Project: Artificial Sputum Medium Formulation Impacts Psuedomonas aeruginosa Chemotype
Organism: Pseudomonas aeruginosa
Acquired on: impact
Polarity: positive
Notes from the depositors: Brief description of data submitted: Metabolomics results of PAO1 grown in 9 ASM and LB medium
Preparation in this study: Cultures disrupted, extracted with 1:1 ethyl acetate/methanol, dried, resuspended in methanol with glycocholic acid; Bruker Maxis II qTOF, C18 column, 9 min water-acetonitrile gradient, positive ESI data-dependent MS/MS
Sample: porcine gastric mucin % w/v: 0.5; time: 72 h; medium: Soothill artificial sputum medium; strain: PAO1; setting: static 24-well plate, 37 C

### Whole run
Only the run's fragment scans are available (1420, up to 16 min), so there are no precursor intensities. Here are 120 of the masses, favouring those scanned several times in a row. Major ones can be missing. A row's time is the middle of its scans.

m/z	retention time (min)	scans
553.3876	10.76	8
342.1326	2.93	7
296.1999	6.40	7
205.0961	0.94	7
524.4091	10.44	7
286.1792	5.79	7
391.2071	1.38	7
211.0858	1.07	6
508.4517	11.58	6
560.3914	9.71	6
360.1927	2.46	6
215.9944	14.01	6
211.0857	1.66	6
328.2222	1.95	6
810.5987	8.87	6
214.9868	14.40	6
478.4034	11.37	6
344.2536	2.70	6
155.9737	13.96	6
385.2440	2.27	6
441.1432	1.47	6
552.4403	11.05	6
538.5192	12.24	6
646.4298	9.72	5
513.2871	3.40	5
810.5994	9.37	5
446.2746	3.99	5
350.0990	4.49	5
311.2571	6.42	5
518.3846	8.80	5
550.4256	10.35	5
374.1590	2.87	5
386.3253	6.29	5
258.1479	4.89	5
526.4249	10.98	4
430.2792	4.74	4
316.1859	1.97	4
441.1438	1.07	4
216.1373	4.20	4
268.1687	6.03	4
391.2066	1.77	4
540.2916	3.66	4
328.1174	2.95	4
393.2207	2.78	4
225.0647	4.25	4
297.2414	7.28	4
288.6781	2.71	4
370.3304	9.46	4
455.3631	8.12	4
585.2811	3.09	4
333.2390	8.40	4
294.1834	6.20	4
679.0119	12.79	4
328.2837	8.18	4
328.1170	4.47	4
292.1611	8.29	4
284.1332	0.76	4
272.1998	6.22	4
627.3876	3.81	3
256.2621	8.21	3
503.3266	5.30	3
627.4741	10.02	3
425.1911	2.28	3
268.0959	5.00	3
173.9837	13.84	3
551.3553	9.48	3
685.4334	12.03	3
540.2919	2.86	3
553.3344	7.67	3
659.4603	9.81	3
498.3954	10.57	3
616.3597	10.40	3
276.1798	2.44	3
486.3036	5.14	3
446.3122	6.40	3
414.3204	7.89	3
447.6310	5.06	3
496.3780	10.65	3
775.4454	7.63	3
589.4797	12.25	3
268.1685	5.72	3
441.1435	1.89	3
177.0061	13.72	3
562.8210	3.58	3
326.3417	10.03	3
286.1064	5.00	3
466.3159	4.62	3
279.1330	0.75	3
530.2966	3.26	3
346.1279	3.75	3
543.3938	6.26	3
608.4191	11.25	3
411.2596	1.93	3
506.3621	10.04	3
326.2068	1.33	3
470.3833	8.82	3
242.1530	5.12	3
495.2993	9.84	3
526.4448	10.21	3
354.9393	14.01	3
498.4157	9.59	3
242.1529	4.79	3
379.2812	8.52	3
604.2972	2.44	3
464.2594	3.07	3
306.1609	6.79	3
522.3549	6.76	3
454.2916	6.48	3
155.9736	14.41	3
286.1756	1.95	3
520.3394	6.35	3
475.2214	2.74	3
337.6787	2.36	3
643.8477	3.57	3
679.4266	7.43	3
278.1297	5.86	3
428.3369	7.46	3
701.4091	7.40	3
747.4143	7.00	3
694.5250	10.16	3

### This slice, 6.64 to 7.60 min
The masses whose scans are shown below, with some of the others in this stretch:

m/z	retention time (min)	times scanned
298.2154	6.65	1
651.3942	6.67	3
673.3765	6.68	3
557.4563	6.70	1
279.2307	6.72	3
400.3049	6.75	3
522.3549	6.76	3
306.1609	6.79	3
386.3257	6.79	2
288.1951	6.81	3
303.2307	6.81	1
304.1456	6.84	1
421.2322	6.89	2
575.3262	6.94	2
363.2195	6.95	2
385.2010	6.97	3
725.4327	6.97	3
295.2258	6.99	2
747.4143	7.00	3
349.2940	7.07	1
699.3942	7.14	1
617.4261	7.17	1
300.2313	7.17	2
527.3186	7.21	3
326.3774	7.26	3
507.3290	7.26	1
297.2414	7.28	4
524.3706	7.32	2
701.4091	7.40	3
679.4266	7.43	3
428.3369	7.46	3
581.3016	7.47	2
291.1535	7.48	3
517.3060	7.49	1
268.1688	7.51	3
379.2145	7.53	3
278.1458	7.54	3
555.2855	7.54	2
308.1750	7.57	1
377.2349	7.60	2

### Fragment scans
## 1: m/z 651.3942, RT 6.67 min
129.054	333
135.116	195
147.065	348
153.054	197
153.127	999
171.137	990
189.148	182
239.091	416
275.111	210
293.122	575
Ion C32H59O13+, likely [M+H]+ of C32H58O13; structure open. Estimated probability 1.00. Class: Fatty Acyls.
Structure candidates for C32H58O13 [M+H]+, most likely first:
- Rha-Rha-C10-C10, CCCCCCCC(CC(=O)O)OC(=O)CC(CCCCCCC)OC1OC(C)C(O)C(O)C1OC1OC(C)C(O)C(O)C1O, p=0.49
- CCCCCCCC(CC(=O)O)OC(=O)CC(CCCCCCC)OC1OC(C)C(O)C(OC2OC(C)C(O)C(O)C2O)C1O, p=0.08
- other, p=0.43
Peak formulas, by exact mass:
- 293.122: C12H21O8+
- 275.111: C12H19O7+
- 239.091: C12H15O5+
- 189.148: C10H21O3+
- 171.137: C10H19O2+
- 153.127: C10H17O+
- 153.054: C8H9O3+
- 147.065: C6H11O4+
- 135.116: C10H15+
- 129.054: C6H9O3+

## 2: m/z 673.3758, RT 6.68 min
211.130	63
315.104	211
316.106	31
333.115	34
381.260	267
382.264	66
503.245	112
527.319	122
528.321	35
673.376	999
Comes out with scan 1, and together they fit one molecule, C32H58O13, as [M+H]+ there and [M+Na]+ here. [M+Na]+ of C32H58O13; a weak lead is Rha-Rha-C10-C10, CCCCCCCC(CC(=O)O)OC(=O)CC(CCCCCCC)OC1OC(C)C(O)C(O)C1OC1OC(C)C(O)C(O)C1O or something close to it. Estimated probability 0.67. Class: Fatty Acyls.
Peak formulas, by exact mass:
- 673.376: C32H58NaO13+ (precursor)
- 315.104: C12H20NaO8+
- 211.130: C10H20NaO3+

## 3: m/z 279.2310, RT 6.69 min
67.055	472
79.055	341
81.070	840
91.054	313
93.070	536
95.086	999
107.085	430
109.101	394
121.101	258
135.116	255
Composition C18H31O2+; not identified further. Estimated probability 1.00. Class: Fatty Acyls.
Peak formulas, by exact mass:
- 135.116: C10H15+ loss of C8H16O2
- 121.101: C9H13+ loss of C9H18O2
- 109.101: C8H13+ loss of C10H18O2
- 107.085: C8H11+ loss of C10H20O2
- 95.086: C7H11+ loss of C11H20O2
- 93.070: C7H9+ loss of C11H22O2
- 91.054: C7H7+ loss of C11H24O2
- 81.070: C6H9+ loss of C12H22O2
- 79.055: C6H7+
- 67.055: C5H7+

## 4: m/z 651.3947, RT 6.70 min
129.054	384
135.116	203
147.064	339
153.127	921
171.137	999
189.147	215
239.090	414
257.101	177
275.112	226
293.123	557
Comes out with scan 2, and together they fit one molecule, C32H58O13, as [M+Na]+ there and [M+H]+ here. The ion is then C32H59O13+.
Structure candidates for C32H58O13 [M+H]+, most likely first:
- Rha-Rha-C10-C10, CCCCCCCC(CC(=O)O)OC(=O)CC(CCCCCCC)OC1OC(C)C(O)C(O)C1OC1OC(C)C(O)C(O)C1O, p=0.49
- CCCCCCCC(CC(=O)O)OC(=O)CC(CCCCCCC)OC1OC(C)C(O)C(OC2OC(C)C(O)C(O)C2O)C1O, p=0.08
- other, p=0.43
Peak formulas, by exact mass:
- 293.123: C12H21O8+
- 275.112: C12H19O7+
- 257.101: C12H17O6+
- 239.090: C12H15O5+
- 189.147: C10H21O3+
- 171.137: C10H19O2+
- 153.127: C10H17O+
- 147.064: C6H11O4+
- 135.116: C10H15+
- 129.054: C6H9O3+

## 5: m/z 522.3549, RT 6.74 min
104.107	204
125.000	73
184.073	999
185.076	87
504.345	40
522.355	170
LPC 18:1, C26H52NO7P, [M+H]+; lysophosphatidylcholine by its class-specific fragments. The chain is known only by its carbons and double bonds.
Peak formulas, by exact mass:
- 522.355: C26H53NO7P+ (precursor)
- 504.345: C26H51NO6P+ loss of H2O
- 184.073: C5H15NO4P+
- 125.000: C2H6O4P+
- 104.107: C5H14NO+

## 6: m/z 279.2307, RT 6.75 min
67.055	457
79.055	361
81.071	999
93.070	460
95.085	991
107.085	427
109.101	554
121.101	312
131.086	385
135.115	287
Composition C18H31O2+; not identified further. Estimated probability 1.00. Class: Fatty Acyls.
Peak formulas, by exact mass:
- 135.115: C10H15+ loss of C8H16O2
- 131.086: C10H11+
- 121.101: C9H13+ loss of C9H18O2
- 109.101: C8H13+ loss of C10H18O2
- 107.085: C8H11+ loss of C10H20O2
- 95.085: C7H11+ loss of C11H20O2
- 93.070: C7H9+ loss of C11H22O2
- 81.071: C6H9+ loss of C12H22O2
- 79.055: C6H7+
- 67.055: C5H7+

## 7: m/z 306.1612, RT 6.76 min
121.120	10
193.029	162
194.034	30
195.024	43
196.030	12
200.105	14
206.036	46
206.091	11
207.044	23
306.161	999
Ion C18H25ClNO+, likely [M+H]+ of C18H24ClNO; structure open. Estimated probability 0.94. Class: Quinolines and derivatives.
Structure candidates for C18H24ClNO [M+H]+, most likely first:
- CCCCCCCCCc1nc2ccccc2c(O)c1Cl (in silico), p=0.07
- CCCCCCCCCc1cc(=O)c2cccc(Cl)c2[nH]1 (in silico), p=0.05
- other, p=0.88
Peak formulas, by exact mass:
- 306.161: C18H25ClNO+ (precursor)
- 207.044: C11H10ClNO+•
- 206.036: C11H9ClNO+ loss of C7H16
- 200.105: C13H14NO+ loss of C5H11Cl
- 193.029: C10H8ClNO+•

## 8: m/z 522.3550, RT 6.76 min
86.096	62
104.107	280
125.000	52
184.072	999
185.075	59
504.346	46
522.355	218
LPC 18:1, C26H52NO7P, [M+H]+; lysophosphatidylcholine by its class-specific fragments. The chain is known only by its carbons and double bonds.
Peak formulas, by exact mass:
- 522.355: C26H53NO7P+ (precursor)
- 504.346: C26H51NO6P+ loss of H2O
- 184.072: C5H15NO4P+
- 125.000: C2H6O4P+
- 104.107: C5H14NO+
- 86.096: C5H12N+

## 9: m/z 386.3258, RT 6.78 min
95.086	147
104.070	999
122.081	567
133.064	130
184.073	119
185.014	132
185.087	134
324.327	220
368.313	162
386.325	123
Composition C22H44NO4+; not identified further. Estimated probability 0.91.
Peak formulas, by exact mass:
- 386.325: C22H44NO4+ (precursor)
- 368.313: C22H42NO3+ loss of H2O
- 324.327: C21H42NO+ loss of CH2O3
- 133.064: C9H9O+
- 122.081: C4H12NO3+
- 104.070: C4H10NO2+
- 95.086: C7H11+

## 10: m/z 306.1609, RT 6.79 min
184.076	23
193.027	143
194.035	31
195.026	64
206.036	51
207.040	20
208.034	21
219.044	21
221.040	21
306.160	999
Ion C18H25ClNO+, likely [M+H]+ of C18H24ClNO; structure open. Estimated probability 0.99. Class: Quinolines and derivatives.
Structure candidates for C18H24ClNO [M+H]+, most likely first:
- CCCCCCCCCc1nc2ccccc2c(O)c1Cl (in silico), p=0.07
- CCCCCCCCCc1cc(=O)c2cccc(Cl)c2[nH]1 (in silico), p=0.05
- other, p=0.88
Peak formulas, by exact mass:
- 306.160: C18H25ClNO+ (precursor)
- 206.036: C11H9ClNO+ loss of C7H16
- 194.035: C10H9ClNO+ loss of C8H16
- 193.027: C10H8ClNO+•

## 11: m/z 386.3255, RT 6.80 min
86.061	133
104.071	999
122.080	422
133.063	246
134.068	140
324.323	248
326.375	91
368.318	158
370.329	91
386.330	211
Composition C22H44NO4+; not identified further. Estimated probability 0.91.
Peak formulas, by exact mass:
- 368.318: C22H42NO3+ loss of H2O
- 324.323: C21H42NO+ loss of CH2O3
- 122.080: C4H12NO3+
- 104.071: C4H10NO2+
- 86.061: C4H8NO+

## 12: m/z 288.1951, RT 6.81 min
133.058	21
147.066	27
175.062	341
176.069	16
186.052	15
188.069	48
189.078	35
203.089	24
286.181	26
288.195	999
Composition C18H26NO2+; not identified further. Estimated probability 1.00. Class: Quinolines and derivatives.
Peak formulas, by exact mass:
- 288.195: C18H26NO2+ (precursor)
- 189.078: C11H11NO2+•
- 188.069: C11H10NO2+ loss of C7H16
- 176.069: C10H10NO2+ loss of C8H16
- 175.062: C10H9NO2+•

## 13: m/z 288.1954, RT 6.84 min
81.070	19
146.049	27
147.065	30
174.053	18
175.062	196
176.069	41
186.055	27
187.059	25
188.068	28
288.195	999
Composition C18H26NO2+; not identified further. Estimated probability 0.97. Class: Quinolines and derivatives.
Peak formulas, by exact mass:
- 288.195: C18H26NO2+ (precursor)
- 176.069: C10H10NO2+ loss of C8H16
- 175.062: C10H9NO2+•
- 174.053: C10H8NO2+ loss of C8H18
- 81.070: C6H9+

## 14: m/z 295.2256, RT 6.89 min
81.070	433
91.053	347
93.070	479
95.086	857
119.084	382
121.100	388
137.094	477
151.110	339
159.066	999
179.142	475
Composition C18H31O3+; not identified further.

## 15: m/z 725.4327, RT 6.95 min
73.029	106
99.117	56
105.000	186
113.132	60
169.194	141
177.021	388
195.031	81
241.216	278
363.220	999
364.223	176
Composition C36H69O10S2+; not identified further. Estimated probability 0.92.
Peak formulas, by exact mass:
- 363.220: C18H35O5S+
- 241.216: C15H29O2+
- 195.031: C6H11O5S+
- 177.021: C6H9O4S+
- 169.194: C12H25+
- 113.132: C8H17+
- 105.000: C3H5O2S+
- 99.117: C7H15+
- 73.029: C3H5O2+

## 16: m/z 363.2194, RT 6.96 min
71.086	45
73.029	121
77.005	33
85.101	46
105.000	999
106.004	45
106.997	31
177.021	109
Ion formula probably C18H35O5S+. Another ion of the same compound would help confirm this. Estimated probability 0.69.
Peak formulas, by exact mass:
- 177.021: C6H9O4S+ loss of C12H26O
- 105.000: C3H5O2S+
- 85.101: C6H13+
- 73.029: C3H5O2+
- 71.086: C5H11+

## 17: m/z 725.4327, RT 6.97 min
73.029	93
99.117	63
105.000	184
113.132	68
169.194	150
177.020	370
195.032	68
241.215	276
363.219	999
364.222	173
Composition C36H69O10S2+; not identified further. Estimated probability 0.92.
Peak formulas, by exact mass:
- 363.219: C18H35O5S+
- 241.215: C15H29O2+
- 195.032: C6H11O5S+
- 177.020: C6H9O4S+
- 169.194: C12H25+
- 113.132: C8H17+
- 105.000: C3H5O2S+
- 99.117: C7H15+
- 73.029: C3H5O2+

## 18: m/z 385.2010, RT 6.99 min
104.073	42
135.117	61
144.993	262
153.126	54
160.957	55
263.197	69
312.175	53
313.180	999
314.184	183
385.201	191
Ion formula probably C18H34NaO5S+. A better scan would help confirm this. Estimated probability 0.69.
Peak formulas, by exact mass:
- 385.201: C18H34NaO5S+ (precursor)
- 263.197: C15H28NaO2+ loss of C3H6O3S
- 153.126: C10H17O+
- 144.993: C3H6NaO3S+
- 135.117: C10H15+

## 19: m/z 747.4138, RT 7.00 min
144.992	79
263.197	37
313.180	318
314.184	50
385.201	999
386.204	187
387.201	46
Ion formula probably C36H68NaO10S2+. Estimated probability 0.81.
Peak formulas, by exact mass:
- 144.992: C3H6NaO3S+

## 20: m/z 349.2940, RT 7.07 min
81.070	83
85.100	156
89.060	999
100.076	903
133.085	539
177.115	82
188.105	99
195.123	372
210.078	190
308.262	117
Ion C19H41O5+, likely [M+H]+ of C19H40O5; structure open. A better scan would help confirm this. Estimated probability 0.75.
Structure candidates for C19H40O5 [M+H]+, most likely first:
- 2-[2-[2-(2-undecoxyethoxy)ethoxy]ethoxy]ethanol, CCCCCCCCCCCOCCOCCOCCOCCO, p=0.10
- 2-[2-[2-[2-(3-methyldecoxy)ethoxy]ethoxy]ethoxy]ethanol, CCCCCCCC(C)CCOCCOCCOCCOCCO, p=0.03
- other, p=0.87
Peak formulas, by exact mass:
- 195.123: C8H19O5+ loss of C11H22
- 85.100: C6H13+
- 81.070: C6H9+

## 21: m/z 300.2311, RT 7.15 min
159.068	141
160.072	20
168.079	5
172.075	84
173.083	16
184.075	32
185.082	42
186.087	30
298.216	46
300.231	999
[M+H]+ of C20H29NO; a weak lead is 2-Undecyl-4(1H)-quinolinone, CCCCCCCCCCCc1cc(=O)c2ccccc2[nH]1 or something close to it. Estimated probability 0.68. Class: Quinolines and derivatives.
Peak formulas, by exact mass:
- 300.231: C20H30NO+ (precursor)
- 173.083: C11H11NO+•
- 172.075: C11H10NO+ loss of C9H20
- 159.068: C10H9NO+•

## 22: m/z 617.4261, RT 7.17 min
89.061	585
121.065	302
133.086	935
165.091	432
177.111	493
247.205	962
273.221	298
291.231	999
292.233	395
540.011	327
[M+H]+ of C33H60O10; probably Nonoxynol-9, CCCCCCCCCc1ccc(OCCOCCOCCOCCOCCOCCOCCOCCOCCO)cc1 or a near isomer. Estimated probability 0.86.
Structure candidates for C33H60O10 [M+H]+, most likely first:
- Nonoxynol-9, CCCCCCCCCc1ccc(OCCOCCOCCOCCOCCOCCOCCOCCOCCO)cc1, p=0.37
- CCC(C)CC(C)(CC)c1ccc(OCCOCCOCCOCCOCCOCCOCCOCCOCCO)cc1, p=0.13
- CCC(C)CCC(CC)c1ccc(OCCOCCOCCOCCOCCOCCOCCOCCOCCO)cc1, p=0.09
- CCCCCCC(C)(C)c1ccc(OCCOCCOCCOCCOCCOCCOCCOCCOCCO)cc1, p=0.06
- other, p=0.35
Peak formulas, by exact mass:
- 291.231: C19H31O2+
- 273.221: C19H29O+
- 247.205: C17H27O+
- 177.111: C8H17O4+
- 165.091: C10H13O2+
- 133.086: C6H13O3+
- 121.065: C8H9O+

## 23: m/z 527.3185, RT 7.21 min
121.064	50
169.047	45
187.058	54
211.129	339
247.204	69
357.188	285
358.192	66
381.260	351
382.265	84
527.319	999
[M+Na]+ of C26H48O9; probably Rha-C10-C10, CCCCCCCC(CC(=O)O)OC(=O)CC(CCCCCCC)OC1OC(C)C(O)C(O)C1O or a near isomer. Estimated probability 0.79. Class: Fatty Acyls.
Peak formulas, by exact mass:
- 527.319: C26H48NaO9+ (precursor)
- 381.260: C20H38NaO5+ loss of C6H10O4
- 211.129: C10H20NaO3+
- 187.058: C6H12NaO5+
- 169.047: C6H10NaO4+
- 121.064: C8H9O+

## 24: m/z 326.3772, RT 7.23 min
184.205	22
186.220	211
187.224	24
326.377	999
[M]+ of C22H48N; probably Didecyl-dimethylammonium, CCCCCCCCCC[N+](C)(C)CCCCCCCCCC or a near isomer. Estimated probability 0.81. Class: Organonitrogen compounds.
Peak formulas, by exact mass:
- 326.377: C22H48N+ (precursor)
- 186.220: C12H28N+ loss of C10H20
- 184.205: C12H26N+ loss of C10H22

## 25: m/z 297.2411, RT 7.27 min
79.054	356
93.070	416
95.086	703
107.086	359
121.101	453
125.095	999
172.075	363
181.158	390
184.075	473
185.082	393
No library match. Formula: undetermined. By mass alone: 121.101 C9H13+, 107.086 C8H11+, 95.086 C7H11+, 93.070 C7H9+, 79.054 C6H7+.

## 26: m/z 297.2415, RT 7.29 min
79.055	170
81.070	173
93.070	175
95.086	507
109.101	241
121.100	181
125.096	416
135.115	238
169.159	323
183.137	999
Composition C18H33O3+; not identified further. Estimated probability 1.00.
Peak formulas, by exact mass:
- 183.137: C11H19O2+ loss of C7H14O
- 169.159: C11H21O+ loss of C7H12O2
- 135.115: C10H15+ loss of C8H18O3
- 125.096: C8H13O+ loss of C10H20O2
- 121.100: C9H13+ loss of C9H20O3
- 109.101: C8H13+ loss of C10H20O3
- 95.086: C7H11+
- 93.070: C7H9+
- 81.070: C6H9+
- 79.055: C6H7+

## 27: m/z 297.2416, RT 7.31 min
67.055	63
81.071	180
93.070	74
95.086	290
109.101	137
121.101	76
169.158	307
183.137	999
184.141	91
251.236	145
Composition C18H33O3+; not identified further. Estimated probability 0.99.
Peak formulas, by exact mass:
- 251.236: C17H31O+ loss of CH2O2
- 183.137: C11H19O2+ loss of C7H14O
- 169.158: C11H21O+ loss of C7H12O2
- 121.101: C9H13+ loss of C9H20O3
- 109.101: C8H13+ loss of C10H20O3
- 95.086: C7H11+
- 93.070: C7H9+
- 81.071: C6H9+
- 67.055: C5H7+

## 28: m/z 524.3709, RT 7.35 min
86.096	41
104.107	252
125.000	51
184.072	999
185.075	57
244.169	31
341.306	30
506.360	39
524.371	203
LPC 18:0, C26H54NO7P, [M+H]+; lysophosphatidylcholine by its class-specific fragments.
Peak formulas, by exact mass:
- 524.371: C26H55NO7P+ (precursor)
- 184.072: C5H15NO4P+
- 125.000: C2H6O4P+
- 104.107: C5H14NO+
- 86.096: C5H12N+

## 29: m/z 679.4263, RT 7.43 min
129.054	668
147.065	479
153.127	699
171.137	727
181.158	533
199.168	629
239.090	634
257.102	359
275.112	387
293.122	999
[M+H]+ of C34H62O13; a weak lead is CCCCCCCCCC(CC(=O)OC(CCCCCCC)CC(=O)O)OC1OC(C)C(O)C(O)C1OC1OC(C)C(O)C(O)C1O or something close to it. Estimated probability 0.52. Class: Fatty Acyls.
Structure candidates for C34H62O13 [M+H]+, most likely first:
- CCCCCCCCCC(CC(=O)OC(CCCCCCC)CC(=O)O)OC1OC(C)C(O)C(O)C1OC1OC(C)C(O)C(O)C1O, p=0.18
- CCCCCCCCCC(CC(=O)O)OC(=O)CC(CCCCCCC)OC1OC(C)C(O)C(O)C1OC1OC(C)C(O)C(O)C1O, p=0.14
- other, p=0.68
Peak formulas, by exact mass:
- 293.122: C12H21O8+
- 275.112: C12H19O7+
- 257.102: C12H17O6+
- 239.090: C12H15O5+
- 199.168: C12H23O2+
- 181.158: C12H21O+
- 171.137: C10H19O2+
- 153.127: C10H17O+
- 147.065: C6H11O4+
- 129.054: C6H9O3+

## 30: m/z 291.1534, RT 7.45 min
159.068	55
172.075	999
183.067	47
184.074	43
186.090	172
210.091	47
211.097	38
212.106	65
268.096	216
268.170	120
Likely calcium adduct ion: CaC12H29NO2S+. Estimated probability 0.52.

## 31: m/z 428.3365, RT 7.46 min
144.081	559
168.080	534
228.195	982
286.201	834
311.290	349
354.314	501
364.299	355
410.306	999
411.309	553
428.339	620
Ion formula probably C24H46NO5+. The call may need more than this one scan. Estimated probability 0.57.
Peak formulas, by exact mass:
- 428.339: C24H46NO5+ (precursor)
- 411.309: C24H43O5+ loss of NH3
- 286.201: C15H28NO4+ loss of C9H18O
- 228.195: C13H26NO2+
- 168.080: C12H10N+

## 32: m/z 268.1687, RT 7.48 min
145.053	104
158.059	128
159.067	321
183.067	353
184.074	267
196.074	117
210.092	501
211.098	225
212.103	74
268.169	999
Level 4: C18H22NO+.
Peak formulas, by exact mass:
- 268.169: C18H22NO+ (precursor)
- 210.092: C14H12NO+ loss of C4H10
- 196.074: C13H10NO+ loss of C5H12
- 183.067: C12H9NO+•
- 159.067: C10H9NO+•
- 158.059: C10H8NO+ loss of C8H14

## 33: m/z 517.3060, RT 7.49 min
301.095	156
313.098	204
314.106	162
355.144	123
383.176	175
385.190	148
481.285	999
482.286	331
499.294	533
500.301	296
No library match. Formula: undetermined. Mass differences fit H2O to 499.294, 2 H2O to 481.285.

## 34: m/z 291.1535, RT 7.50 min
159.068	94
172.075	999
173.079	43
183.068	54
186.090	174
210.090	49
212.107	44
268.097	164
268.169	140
Likely calcium adduct ion: CaC12H29NO2S+. Estimated probability 0.52.

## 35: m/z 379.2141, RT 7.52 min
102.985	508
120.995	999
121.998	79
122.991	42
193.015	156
Ion C18H35O6S+, likely [M+H]+ of C18H34O6S; structure open. Estimated probability 0.90. Class: Carboxylic acids and derivatives.
Structure candidates for C18H34O6S [M+H]+, most likely first:
- CCCCCCCCCCCCOC(=O)CCS(=O)(=O)CCC(=O)O (in silico), p=0.22
- other, p=0.78
Peak formulas, by exact mass:
- 193.015: C6H9O5S+ loss of C12H26O
- 120.995: C3H5O3S+
- 102.985: C3H3O2S+

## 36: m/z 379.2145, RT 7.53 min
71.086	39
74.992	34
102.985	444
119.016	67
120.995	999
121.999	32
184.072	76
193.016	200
Ion C18H35O6S+, likely [M+H]+ of C18H34O6S; structure open. Estimated probability 0.87. Class: Carboxylic acids and derivatives.
Structure candidates for C18H34O6S [M+H]+, most likely first:
- CCCCCCCCCCCCOC(=O)CCS(=O)(=O)CCC(=O)O (in silico), p=0.22
- other, p=0.78
Peak formulas, by exact mass:
- 193.016: C6H9O5S+ loss of C12H26O
- 120.995: C3H5O3S+
- 119.016: C4H7O2S+
- 102.985: C3H3O2S+

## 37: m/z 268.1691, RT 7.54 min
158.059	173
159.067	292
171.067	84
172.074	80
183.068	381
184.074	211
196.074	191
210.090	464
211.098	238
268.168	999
The ion is best explained as C18H22NO+.
Peak formulas, by exact mass:
- 268.168: C18H22NO+ (precursor)
- 211.098: C14H13NO+•
- 210.090: C14H12NO+ loss of C4H10
- 196.074: C13H10NO+ loss of C5H12
- 183.068: C12H9NO+•
- 172.074: C11H10NO+ loss of C7H12
- 171.067: C11H9NO+•
- 159.067: C10H9NO+•
- 158.059: C10H8NO+ loss of C8H14

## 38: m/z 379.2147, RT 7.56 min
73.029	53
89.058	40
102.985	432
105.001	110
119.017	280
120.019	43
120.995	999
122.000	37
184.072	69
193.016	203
Ion C18H35O6S+, likely [M+H]+ of C18H34O6S; structure open. Estimated probability 0.82. Class: Carboxylic acids and derivatives. A better scan would help confirm this.
Structure candidates for C18H34O6S [M+H]+, most likely first:
- CCCCCCCCCCCCOC(=O)CCS(=O)(=O)CCC(=O)O (in silico), p=0.18
- other, p=0.82
Peak formulas, by exact mass:
- 193.016: C6H9O5S+ loss of C12H26O
- 120.995: C3H5O3S+
- 119.017: C4H7O2S+
- 105.001: C3H5O2S+
- 102.985: C3H3O2S+
- 73.029: C3H5O2+

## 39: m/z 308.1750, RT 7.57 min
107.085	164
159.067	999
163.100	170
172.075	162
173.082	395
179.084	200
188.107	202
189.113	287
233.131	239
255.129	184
Ion formula probably C19H22N3O+. Estimated probability 0.58.
Structure candidates for C19H21N3O [M+H]+, most likely first:
- Cc1ccc(N=NC=C2N(C)c3c(O)cccc3C2(C)C)cc1 (in silico), p=0.17
- other, p=0.83
Peak formulas, by exact mass:
- 233.131: C18H17+ loss of CH5N3O
- 189.113: C12H15NO+•
- 188.107: C12H14NO+ loss of C7H8N2
- 179.084: C14H11+ loss of C5H11N3O
- 173.082: C11H11NO+•
- 172.075: C11H10NO+ loss of C8H12N2
- 159.067: C10H9NO+•
- 107.085: C8H11+

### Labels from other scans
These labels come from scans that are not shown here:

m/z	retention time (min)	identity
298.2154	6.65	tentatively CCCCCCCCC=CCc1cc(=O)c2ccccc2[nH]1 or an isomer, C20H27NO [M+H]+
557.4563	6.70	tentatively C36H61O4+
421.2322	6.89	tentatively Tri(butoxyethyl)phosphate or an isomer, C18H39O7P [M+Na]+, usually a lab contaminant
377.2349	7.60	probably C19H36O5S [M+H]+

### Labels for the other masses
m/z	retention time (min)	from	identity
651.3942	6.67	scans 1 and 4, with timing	probably [M+H]+ of the molecule that gives 673.3765 (tentatively Rha-Rha-C10-C10 or an isomer)
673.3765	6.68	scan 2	tentatively Rha-Rha-C10-C10 or an isomer, C32H58O13 [M+Na]+
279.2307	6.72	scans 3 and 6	C18H31O2+
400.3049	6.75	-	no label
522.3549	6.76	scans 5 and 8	LPC 18:1, C26H52NO7P [M+H]+
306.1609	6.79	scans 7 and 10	probably C18H24ClNO [M+H]+
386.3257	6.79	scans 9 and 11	C22H44NO4+
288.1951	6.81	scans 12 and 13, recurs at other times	C18H26NO2+ (perhaps background, or a peak's tail)
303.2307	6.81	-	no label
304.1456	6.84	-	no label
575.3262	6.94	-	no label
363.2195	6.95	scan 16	tentatively C18H35O5S+
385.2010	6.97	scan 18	tentatively C18H34NaO5S+
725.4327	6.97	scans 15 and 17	C36H69O10S2+
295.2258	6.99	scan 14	probably C18H31O3+
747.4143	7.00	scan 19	tentatively C36H68NaO10S2+
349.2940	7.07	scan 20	probably C19H40O5 [M+H]+
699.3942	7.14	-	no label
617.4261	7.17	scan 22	likely Nonoxynol-9 or an isomer, C33H60O10 [M+H]+, usually a lab contaminant
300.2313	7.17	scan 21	tentatively 2-Undecyl-4(1H)-quinolinone or an isomer, C20H29NO [M+H]+
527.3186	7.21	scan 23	likely Rha-C10-C10 or an isomer, C26H48O9 [M+Na]+
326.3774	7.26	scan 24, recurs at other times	likely Didecyl-dimethylammonium or an isomer, C22H48N [M]+, usually a lab contaminant (perhaps background, or a peak's tail)
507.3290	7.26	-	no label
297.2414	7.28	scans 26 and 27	C18H33O3+
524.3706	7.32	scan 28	LPC 18:0, C26H54NO7P [M+H]+
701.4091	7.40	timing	probably [M+Na]+ of the molecule that gives 679.4266 (C34H62O13)
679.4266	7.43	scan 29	tentatively CCCCCCCCCC(CC(=O)OC(CCCCCCC)CC(=O)O)OC1OC(C)C(O)C(O)C1OC1OC(C)C(O)C(O)C1O or an isomer, C34H62O13 [M+H]+
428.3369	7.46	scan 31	tentatively C24H46NO5+
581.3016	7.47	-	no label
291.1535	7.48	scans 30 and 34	probably a calcium adduct ion
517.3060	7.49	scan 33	no label
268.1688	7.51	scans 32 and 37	C18H22NO+
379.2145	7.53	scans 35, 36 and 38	probably C18H34O6S [M+H]+
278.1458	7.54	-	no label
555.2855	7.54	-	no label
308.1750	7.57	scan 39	tentatively C19H22N3O+

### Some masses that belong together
- At 6.68 min, 2 masses probably come from one molecule, tentatively Rha-Rha-C10-C10 or an isomer (C32H58O13): 673.3765 [M+Na]+ and 651.3942 [M+H]+.
- At 7.43 min, 2 masses probably come from one molecule, tentatively CCCCCCCCCC(CC(=O)OC(CCCCCCC)CC(=O)O)OC1OC(C)C(O)C(O)C1OC1OC(C)C(O)C(O)C1O or an isomer (C34H62O13): 679.4266 [M+H]+ and 701.4091 [M+Na]+.